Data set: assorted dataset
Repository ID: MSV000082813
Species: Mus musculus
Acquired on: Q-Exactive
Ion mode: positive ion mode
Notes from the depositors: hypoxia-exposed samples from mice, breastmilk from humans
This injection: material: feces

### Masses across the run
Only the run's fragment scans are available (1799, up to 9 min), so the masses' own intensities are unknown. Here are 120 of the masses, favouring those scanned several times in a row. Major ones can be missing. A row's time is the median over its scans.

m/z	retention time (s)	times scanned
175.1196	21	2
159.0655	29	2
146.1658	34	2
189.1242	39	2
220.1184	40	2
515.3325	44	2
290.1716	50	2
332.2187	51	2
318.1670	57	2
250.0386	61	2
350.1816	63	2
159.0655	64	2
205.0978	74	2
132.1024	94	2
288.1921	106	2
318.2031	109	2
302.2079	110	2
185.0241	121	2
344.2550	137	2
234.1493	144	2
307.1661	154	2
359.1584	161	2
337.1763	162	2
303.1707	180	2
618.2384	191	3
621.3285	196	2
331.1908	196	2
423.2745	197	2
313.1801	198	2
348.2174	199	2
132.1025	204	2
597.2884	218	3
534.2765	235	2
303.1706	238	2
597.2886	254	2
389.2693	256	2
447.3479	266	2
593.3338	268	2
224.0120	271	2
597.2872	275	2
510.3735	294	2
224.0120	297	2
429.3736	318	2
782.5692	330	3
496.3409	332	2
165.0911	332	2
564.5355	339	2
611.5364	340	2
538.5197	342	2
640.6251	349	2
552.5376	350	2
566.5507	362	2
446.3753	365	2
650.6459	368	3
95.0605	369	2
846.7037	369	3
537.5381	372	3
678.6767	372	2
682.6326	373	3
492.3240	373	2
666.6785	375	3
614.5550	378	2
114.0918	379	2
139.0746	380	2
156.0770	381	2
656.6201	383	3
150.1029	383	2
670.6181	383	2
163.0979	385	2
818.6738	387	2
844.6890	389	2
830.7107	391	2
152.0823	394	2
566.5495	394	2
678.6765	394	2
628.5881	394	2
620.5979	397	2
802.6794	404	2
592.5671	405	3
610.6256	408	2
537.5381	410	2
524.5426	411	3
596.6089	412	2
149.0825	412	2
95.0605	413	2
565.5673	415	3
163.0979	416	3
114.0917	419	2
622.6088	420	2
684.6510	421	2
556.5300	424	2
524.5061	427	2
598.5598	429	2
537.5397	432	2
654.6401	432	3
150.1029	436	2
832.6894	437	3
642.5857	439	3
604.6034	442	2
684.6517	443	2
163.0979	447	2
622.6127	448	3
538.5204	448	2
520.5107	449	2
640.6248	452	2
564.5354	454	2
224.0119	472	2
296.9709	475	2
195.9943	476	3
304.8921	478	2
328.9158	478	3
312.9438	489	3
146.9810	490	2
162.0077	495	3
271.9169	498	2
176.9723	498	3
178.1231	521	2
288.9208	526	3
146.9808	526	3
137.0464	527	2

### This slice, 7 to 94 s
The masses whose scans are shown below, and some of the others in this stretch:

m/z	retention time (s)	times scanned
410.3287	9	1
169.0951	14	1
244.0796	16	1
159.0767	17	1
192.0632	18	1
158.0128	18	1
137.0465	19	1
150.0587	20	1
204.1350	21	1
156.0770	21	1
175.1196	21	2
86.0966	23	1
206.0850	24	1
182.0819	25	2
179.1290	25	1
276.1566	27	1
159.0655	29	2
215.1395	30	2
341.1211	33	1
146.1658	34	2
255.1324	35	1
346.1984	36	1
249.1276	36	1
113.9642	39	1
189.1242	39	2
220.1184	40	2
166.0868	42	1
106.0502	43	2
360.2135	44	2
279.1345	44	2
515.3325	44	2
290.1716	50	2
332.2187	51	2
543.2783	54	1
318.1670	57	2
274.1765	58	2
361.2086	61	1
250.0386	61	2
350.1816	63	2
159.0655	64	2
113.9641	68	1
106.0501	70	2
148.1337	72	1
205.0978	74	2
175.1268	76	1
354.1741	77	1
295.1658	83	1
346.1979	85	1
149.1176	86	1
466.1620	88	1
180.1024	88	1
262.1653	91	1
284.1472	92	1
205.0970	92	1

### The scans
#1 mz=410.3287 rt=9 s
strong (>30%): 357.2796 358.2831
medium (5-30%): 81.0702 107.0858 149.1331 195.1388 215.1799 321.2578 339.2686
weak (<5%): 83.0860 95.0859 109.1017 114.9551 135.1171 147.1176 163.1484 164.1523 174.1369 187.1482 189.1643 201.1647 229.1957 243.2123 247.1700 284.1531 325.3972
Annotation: [M+NH4]+ of C24H40O4; probably Deoxycholic acid, CC(CCC(=O)O)C1CCC2C3CCC4CC(O)CCC4(C)C3CC(O)C12C or a near isomer. Class: Steroids and steroid derivatives.
Chance of each structure for C24H40O4 [M+NH4]+:
Deoxycholic acid, CC(CCC(=O)O)C1CCC2C3CCC4CC(O)CCC4(C)C3CC(O)C12C 0.20
Hyodeoxycholic acid, CC(CCC(=O)O)C1CCC2C3CC(O)C4CC(O)CCC4(C)C3CCC12C 0.08
ChenoDeoxyCholic acid, CC(CCC(=O)O)C1CCC2C3C(O)CC4CC(O)CCC4(C)C3CCC12C 0.08
CC(CCC(=O)O)C1CCC2C3CCC4CC(O)CCC4(C)C3C(O)CC12C 0.04
11beta,12beta-Dihydroxy-5beta-cholan-24-oic Acid, CC(CCC(=O)O)C1CCC2C3CCC4CCCCC4(C)C3C(O)C(O)C12C 0.04
other 0.56
Assigned peaks:
m/z 357.2796 C24H37O2+
m/z 339.2686 C24H35O+
m/z 321.2578 C24H33+
m/z 215.1799 C16H23+
m/z 195.1388 C12H19O2+
m/z 163.1484 C12H19+
m/z 149.1331 C11H17+
m/z 147.1176 C11H15+
m/z 135.1171 C10H15+
m/z 107.0858 C8H11+
m/z 95.0859 C7H11+
m/z 81.0702 C6H9+

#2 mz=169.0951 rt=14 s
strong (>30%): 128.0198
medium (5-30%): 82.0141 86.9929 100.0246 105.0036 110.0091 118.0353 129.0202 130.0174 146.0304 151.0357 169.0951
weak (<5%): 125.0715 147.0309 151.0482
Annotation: Likely magnesium adduct ion: MgC7H15NO2+.

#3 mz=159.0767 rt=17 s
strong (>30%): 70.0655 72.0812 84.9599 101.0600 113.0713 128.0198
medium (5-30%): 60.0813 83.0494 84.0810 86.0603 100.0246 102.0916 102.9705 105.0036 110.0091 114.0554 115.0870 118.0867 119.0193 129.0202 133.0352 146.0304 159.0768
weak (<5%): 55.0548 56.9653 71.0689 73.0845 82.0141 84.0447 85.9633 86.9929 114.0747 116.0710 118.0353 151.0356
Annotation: Likely formula C6H10N2O3 ([M+H]+, ion C6H11N2O3+).
Assigned peaks:
m/z 159.0768 C6H11N2O3+ precursor
m/z 115.0870 C5H11N2O+
m/z 114.0554 C5H8NO2+
m/z 113.0713 C5H9N2O+
m/z 101.0600 C5H9O2+
m/z 86.0603 C4H8NO+
m/z 84.0810 C5H10N+
m/z 83.0494 C5H7O+
m/z 72.0812 C4H10N+
m/z 70.0655 C4H8N+
m/z 60.0813 C3H10N+
m/z 55.0548 C4H7+

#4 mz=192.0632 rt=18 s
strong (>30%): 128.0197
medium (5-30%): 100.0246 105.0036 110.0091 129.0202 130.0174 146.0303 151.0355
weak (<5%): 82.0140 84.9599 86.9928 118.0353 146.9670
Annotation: Composition C8H11NNaO3+; not identified further. Another ion of the same compound would help confirm this. Some main peaks are unassigned, so the spectrum may be mixed.

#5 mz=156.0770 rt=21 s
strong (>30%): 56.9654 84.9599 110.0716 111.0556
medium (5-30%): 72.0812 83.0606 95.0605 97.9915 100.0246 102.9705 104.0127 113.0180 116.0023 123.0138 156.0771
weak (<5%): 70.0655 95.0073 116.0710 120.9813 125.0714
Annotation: Tentatively histidine, NC(Cc1c[nH]cn1)C(=O)O (C6H9N3O2, [M+H]+). This scan alone may not settle the call.
Chance of each structure for C6H9N3O2 [M+H]+:
histidine, NC(Cc1c[nH]cn1)C(=O)O 0.59
2-amino-3-(2H-imidazol-2-yl)propanoic acid, NC(CC1N=CC=N1)C(=O)O 0.04
other 0.37
Assigned peaks:
m/z 156.0771 C6H10N3O2+ precursor
m/z 111.0556 C5H7N2O+
m/z 110.0716 C5H8N3+
m/z 95.0605 C5H7N2+
m/z 83.0606 C4H7N2+
m/z 72.0812 C4H10N+
m/z 70.0655 C4H8N+

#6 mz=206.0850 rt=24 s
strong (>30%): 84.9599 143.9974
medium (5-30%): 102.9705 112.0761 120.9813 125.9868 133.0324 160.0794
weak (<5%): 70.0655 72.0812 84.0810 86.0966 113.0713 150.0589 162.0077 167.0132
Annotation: Ion formula probably C8H16NO3S+. Some main peaks are unassigned, so the spectrum may be mixed.

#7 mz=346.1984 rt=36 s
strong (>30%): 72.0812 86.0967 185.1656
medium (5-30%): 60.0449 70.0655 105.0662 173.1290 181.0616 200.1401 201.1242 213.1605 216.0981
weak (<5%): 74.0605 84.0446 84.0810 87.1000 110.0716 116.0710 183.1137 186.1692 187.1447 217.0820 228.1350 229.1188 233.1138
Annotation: Likely formula C15H27N3O6 ([M+H]+, ion C15H28N3O6+). Class: Polypeptides.
Chance of each structure for C15H27N3O6 [M+H]+:
Val-Leu-Asp, CC(C)CC(NC(=O)C(N)C(C)C)C(=O)NC(CC(=O)O)C(=O)O 0.11
Val-Ile-Asp, CCC(C)C(NC(=O)C(N)C(C)C)C(=O)NC(CC(=O)O)C(=O)O 0.05
Leu-Val-Asp, CC(C)CC(N)C(=O)NC(C(=O)NC(CC(=O)O)C(=O)O)C(C)C 0.03
other 0.81
Assigned peaks:
m/z 216.0981 C8H14N3O4+
m/z 213.1605 C11H21N2O2+
m/z 201.1242 C9H17N2O3+
m/z 200.1401 C9H18N3O2+
m/z 187.1447 C9H19N2O2+
m/z 185.1656 C10H21N2O+
m/z 183.1137 C9H15N2O2+
m/z 181.0616 C8H9N2O3+
m/z 173.1290 C8H17N2O2+
m/z 116.0710 C5H10NO2+
m/z 105.0662 C3H9N2O2+
m/z 86.0967 C5H12N+
m/z 84.0810 C5H10N+
m/z 84.0446 C4H6NO+
m/z 74.0605 C3H8NO+
m/z 72.0812 C4H10N+
m/z 70.0655 C4H8N+
m/z 60.0449 C2H6NO+

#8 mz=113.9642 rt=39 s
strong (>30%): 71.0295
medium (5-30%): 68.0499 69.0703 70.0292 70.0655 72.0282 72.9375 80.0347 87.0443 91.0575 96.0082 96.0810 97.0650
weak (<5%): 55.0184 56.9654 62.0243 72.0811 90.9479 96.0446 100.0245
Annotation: Formula: undetermined. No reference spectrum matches.

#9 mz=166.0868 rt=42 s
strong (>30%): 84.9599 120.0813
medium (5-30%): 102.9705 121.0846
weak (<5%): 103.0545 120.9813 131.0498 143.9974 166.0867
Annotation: [M+H]+ of C9H11NO2, probably Phenylalanine, NC(Cc1ccccc1)C(=O)O.
Chance of each structure for C9H11NO2 [M+H]+:
Phenylalanine, NC(Cc1ccccc1)C(=O)O 0.83
other 0.17
Assigned peaks:
m/z 166.0867 C9H12NO2+ precursor
m/z 120.0813 C8H10N+ phenylalanine immonium

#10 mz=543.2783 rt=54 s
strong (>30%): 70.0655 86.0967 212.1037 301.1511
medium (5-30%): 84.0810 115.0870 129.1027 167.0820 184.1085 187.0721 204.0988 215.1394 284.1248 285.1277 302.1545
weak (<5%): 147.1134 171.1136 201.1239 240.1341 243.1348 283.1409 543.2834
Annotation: Likely formula C23H38N6O9 ([M+H]+, ion C23H39N6O9+).
Assigned peaks:
m/z 543.2834 C23H39N6O9+ precursor
m/z 284.1248 C12H18N3O5+
m/z 243.1348 C11H19N2O4+
m/z 215.1394 C10H19N2O3+
m/z 212.1037 C9H14N3O3+
m/z 204.0988 C7H14N3O4+
m/z 201.1239 C9H17N2O3+
m/z 187.0721 C7H11N2O4+
m/z 184.1085 C8H14N3O2+
m/z 171.1136 C8H15N2O2+
m/z 167.0820 C8H11N2O2+
m/z 129.1027 C6H13N2O+
m/z 115.0870 C5H11N2O+
m/z 86.0967 C5H12N+
m/z 84.0810 C5H10N+
m/z 70.0655 C4H8N+

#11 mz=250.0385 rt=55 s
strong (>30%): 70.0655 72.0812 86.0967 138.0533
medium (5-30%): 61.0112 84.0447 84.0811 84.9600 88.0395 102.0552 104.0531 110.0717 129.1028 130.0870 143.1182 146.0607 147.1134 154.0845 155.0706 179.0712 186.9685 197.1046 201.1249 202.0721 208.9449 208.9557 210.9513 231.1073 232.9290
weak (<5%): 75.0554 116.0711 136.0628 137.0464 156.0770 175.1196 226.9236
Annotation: Low-mass fragments fit 155.0706 C8H11O3+, 130.0870 C6H12NO2+, 102.0552 C4H8NO2+, 88.0395 C3H6NO2+, 84.0811 C5H10N+, 84.0447 C4H6NO+, 72.0812 C4H10N+, 70.0655 C4H8N+. Tentative formulas, best first: C8H12NO6S+, score 0.27. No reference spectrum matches.

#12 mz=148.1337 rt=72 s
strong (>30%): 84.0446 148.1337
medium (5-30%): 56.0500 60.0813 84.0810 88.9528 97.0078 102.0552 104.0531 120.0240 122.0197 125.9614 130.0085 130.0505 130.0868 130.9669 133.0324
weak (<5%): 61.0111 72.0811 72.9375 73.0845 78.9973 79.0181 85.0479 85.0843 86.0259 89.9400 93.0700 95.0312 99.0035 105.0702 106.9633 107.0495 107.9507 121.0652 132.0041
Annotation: Ion formula probably C7H18NO2+. The call may need more than this one scan.

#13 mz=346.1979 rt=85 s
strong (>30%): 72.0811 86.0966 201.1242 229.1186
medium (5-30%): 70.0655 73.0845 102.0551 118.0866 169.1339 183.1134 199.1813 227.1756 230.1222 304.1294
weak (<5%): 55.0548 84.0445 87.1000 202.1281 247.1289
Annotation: Likely formula C15H27N3O6 ([M+H]+, ion C15H28N3O6+).
Chance of each structure for C15H27N3O6 [M+H]+:
Val-Glu-Val, CC(C)C(N)C(=O)NC(CCC(=O)O)C(=O)NC(C(=O)O)C(C)C 0.28
Glu-Val-Val, CC(C)C(NC(=O)C(NC(=O)C(N)CCC(=O)O)C(C)C)C(=O)O 0.10
other 0.62
Assigned peaks:
m/z 229.1186 C10H17N2O4+
m/z 227.1756 C12H23N2O2+
m/z 201.1242 C9H17N2O3+
m/z 199.1813 C11H23N2O+
m/z 183.1134 C9H15N2O2+
m/z 169.1339 C9H17N2O+
m/z 118.0866 C5H12NO2+
m/z 102.0551 C4H8NO2+
m/z 86.0966 C5H12N+
m/z 84.0445 C4H6NO+
m/z 72.0811 C4H10N+
m/z 70.0655 C4H8N+

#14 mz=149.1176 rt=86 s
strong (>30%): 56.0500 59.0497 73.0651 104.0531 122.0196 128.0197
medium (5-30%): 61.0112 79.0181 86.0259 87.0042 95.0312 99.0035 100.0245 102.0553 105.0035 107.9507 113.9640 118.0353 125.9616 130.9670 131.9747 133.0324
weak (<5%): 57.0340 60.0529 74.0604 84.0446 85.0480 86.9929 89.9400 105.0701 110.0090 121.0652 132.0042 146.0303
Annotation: Ion formula probably C7H17O3+. Some main peaks are unassigned, so the spectrum may be mixed.

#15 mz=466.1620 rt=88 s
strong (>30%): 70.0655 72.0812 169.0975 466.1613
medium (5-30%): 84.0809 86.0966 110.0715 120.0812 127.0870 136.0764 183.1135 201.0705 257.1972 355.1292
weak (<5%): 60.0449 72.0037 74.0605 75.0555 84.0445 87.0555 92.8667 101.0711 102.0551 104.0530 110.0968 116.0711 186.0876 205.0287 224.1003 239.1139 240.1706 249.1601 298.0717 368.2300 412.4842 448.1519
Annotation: Tentative formulas, best first: C24H24N3O7+, score 0.85. Top candidate: [M+H]+ of C24H23N3O7. Under C24H24N3O7+: fragments: 448.1519 C24H22N3O6+, 355.1292 C19H19N2O5+, 298.0717 C16H12NO5+, 201.0705 C16H9+, 186.0876 C7H12N3O3+, 183.1135 C9H15N2O2+, 169.0975 C8H13N2O2+, 136.0764 C8H10NO+, 127.0870 C6H11N2O+, 120.0812 C8H10N+, 116.0711 C5H10NO2+, 110.0968 C7H12N+, 110.0715 C5H8N3+, 102.0551 C4H8NO2+, 101.0711 C4H9N2O+, 87.0555 C3H7N2O+, 86.0966 C5H12N+, 84.0809 C5H10N+, 84.0445 C4H6NO+, 75.0555 C2H7N2O+, 74.0605 C3H8NO+, 72.0812 C4H10N+, 70.0655 C4H8N+, 60.0449 C2H6NO+. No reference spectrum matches.

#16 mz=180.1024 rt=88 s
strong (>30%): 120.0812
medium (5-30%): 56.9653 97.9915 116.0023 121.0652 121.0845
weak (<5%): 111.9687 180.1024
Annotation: Tentatively Methyl l-phenylalaninate, COC(=O)C(N)Cc1ccccc1 (C10H13NO2, [M+H]+).
Chance of each structure for C10H13NO2 [M+H]+:
Methyl l-phenylalaninate, COC(=O)C(N)Cc1ccccc1 0.59
other 0.41
Assigned peaks:
m/z 180.1024 C10H14NO2+ precursor
m/z 121.0652 C8H9O+
m/z 120.0812 C8H10N+

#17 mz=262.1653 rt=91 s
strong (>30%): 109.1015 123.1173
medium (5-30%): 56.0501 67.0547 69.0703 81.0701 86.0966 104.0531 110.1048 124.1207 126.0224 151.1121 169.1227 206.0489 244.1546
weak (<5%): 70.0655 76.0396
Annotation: Ion formula probably C12H24NO5+. The call may need more than this one scan.
Assigned peaks:
m/z 244.1546 C12H22NO4+
m/z 169.1227 C10H17O2+
m/z 151.1121 C10H15O+
m/z 123.1173 C9H15+
m/z 109.1015 C8H13+
m/z 86.0966 C5H12N+
m/z 81.0701 C6H9+
m/z 70.0655 C4H8N+
m/z 69.0703 C5H9+
m/z 67.0547 C5H7+
m/z 56.0501 C3H6N+

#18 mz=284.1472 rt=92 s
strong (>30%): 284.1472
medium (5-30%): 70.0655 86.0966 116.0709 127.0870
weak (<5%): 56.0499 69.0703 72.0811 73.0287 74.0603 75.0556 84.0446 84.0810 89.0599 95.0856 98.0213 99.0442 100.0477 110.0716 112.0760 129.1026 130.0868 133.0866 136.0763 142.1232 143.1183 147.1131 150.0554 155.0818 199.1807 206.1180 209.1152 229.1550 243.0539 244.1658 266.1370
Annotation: Neutral losses: H2O to 266.1370, C2H5NO2 to 209.1152. Low-mass fragments fit 147.1131 C6H15N2O2+, 143.1183 C7H15N2O+, 142.1232 C8H16NO+, 129.1026 C6H13N2O+, 127.0870 C6H11N2O+, 116.0709 C5H10NO2+, 110.0716 C5H8N3+, 99.0442 C5H7O2+, 89.0599 C4H9O2+, 86.0966 C5H12N+, 84.0810 C5H10N+, 84.0446 C4H6NO+, 73.0287 C3H5O2+, 72.0811 C4H10N+, 70.0655 C4H8N+, 69.0703 C5H9+. Tentative formulas, best first: C12H23NNaO5+, score 0.11. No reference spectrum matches.

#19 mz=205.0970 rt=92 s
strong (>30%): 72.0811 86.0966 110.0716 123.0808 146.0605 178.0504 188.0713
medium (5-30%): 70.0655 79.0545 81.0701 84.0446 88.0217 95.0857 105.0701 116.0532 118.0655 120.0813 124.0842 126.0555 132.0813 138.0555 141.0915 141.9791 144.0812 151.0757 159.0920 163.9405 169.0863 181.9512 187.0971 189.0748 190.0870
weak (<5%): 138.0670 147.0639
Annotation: [M+H]+ of C11H12N2O2, probably Tryptophan, NC(Cc1c[nH]c2ccccc12)C(=O)O.

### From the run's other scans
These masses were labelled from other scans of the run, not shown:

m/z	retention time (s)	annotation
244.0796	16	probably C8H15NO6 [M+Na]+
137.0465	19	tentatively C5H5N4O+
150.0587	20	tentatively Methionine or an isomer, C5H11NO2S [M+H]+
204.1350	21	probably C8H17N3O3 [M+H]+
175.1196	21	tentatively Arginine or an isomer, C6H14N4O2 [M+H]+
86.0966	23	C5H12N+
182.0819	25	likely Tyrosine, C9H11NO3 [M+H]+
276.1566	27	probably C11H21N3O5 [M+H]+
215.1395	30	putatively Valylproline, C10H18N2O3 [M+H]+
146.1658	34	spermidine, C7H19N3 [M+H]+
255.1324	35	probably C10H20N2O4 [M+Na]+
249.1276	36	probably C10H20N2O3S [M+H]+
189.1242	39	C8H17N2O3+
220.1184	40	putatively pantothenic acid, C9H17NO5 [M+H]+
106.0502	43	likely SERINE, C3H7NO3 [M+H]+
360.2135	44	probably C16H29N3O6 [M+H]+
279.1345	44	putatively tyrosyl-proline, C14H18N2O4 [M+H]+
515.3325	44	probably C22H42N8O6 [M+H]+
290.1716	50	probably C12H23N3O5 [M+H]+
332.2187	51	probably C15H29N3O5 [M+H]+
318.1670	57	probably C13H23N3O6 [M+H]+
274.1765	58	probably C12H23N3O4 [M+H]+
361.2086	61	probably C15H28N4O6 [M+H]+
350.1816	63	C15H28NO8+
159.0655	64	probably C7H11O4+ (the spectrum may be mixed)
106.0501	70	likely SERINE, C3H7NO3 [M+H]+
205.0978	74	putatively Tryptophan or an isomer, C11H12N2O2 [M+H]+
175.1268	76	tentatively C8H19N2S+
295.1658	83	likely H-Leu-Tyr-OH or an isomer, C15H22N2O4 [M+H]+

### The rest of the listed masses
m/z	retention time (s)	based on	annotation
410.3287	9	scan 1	likely Deoxycholic acid or an isomer, C24H40O4 [M+NH4]+
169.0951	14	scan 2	probably a magnesium adduct ion
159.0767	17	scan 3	probably C6H10N2O3 [M+H]+
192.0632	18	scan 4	probably C8H11NNaO3+ (the spectrum may be mixed)
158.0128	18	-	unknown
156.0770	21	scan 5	tentatively histidine, C6H9N3O2 [M+H]+
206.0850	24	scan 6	tentatively C8H16NO3S+ (the spectrum may be mixed)
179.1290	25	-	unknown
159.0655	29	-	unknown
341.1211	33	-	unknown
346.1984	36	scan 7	probably C15H27N3O6 [M+H]+
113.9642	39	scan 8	unknown
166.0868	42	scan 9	likely Phenylalanine, C9H11NO2 [M+H]+
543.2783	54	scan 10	probably C23H38N6O9 [M+H]+
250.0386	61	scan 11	unknown
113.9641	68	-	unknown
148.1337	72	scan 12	tentatively C7H18NO2+
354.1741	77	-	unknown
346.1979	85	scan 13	probably C15H27N3O6 [M+H]+
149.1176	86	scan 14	tentatively C7H17O3+ (the spectrum may be mixed)
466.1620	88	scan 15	unknown
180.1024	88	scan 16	tentatively Methyl l-phenylalaninate, C10H13NO2 [M+H]+
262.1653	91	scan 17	tentatively C12H24NO5+
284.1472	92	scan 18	unknown
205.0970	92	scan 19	likely Tryptophan, C11H12N2O2 [M+H]+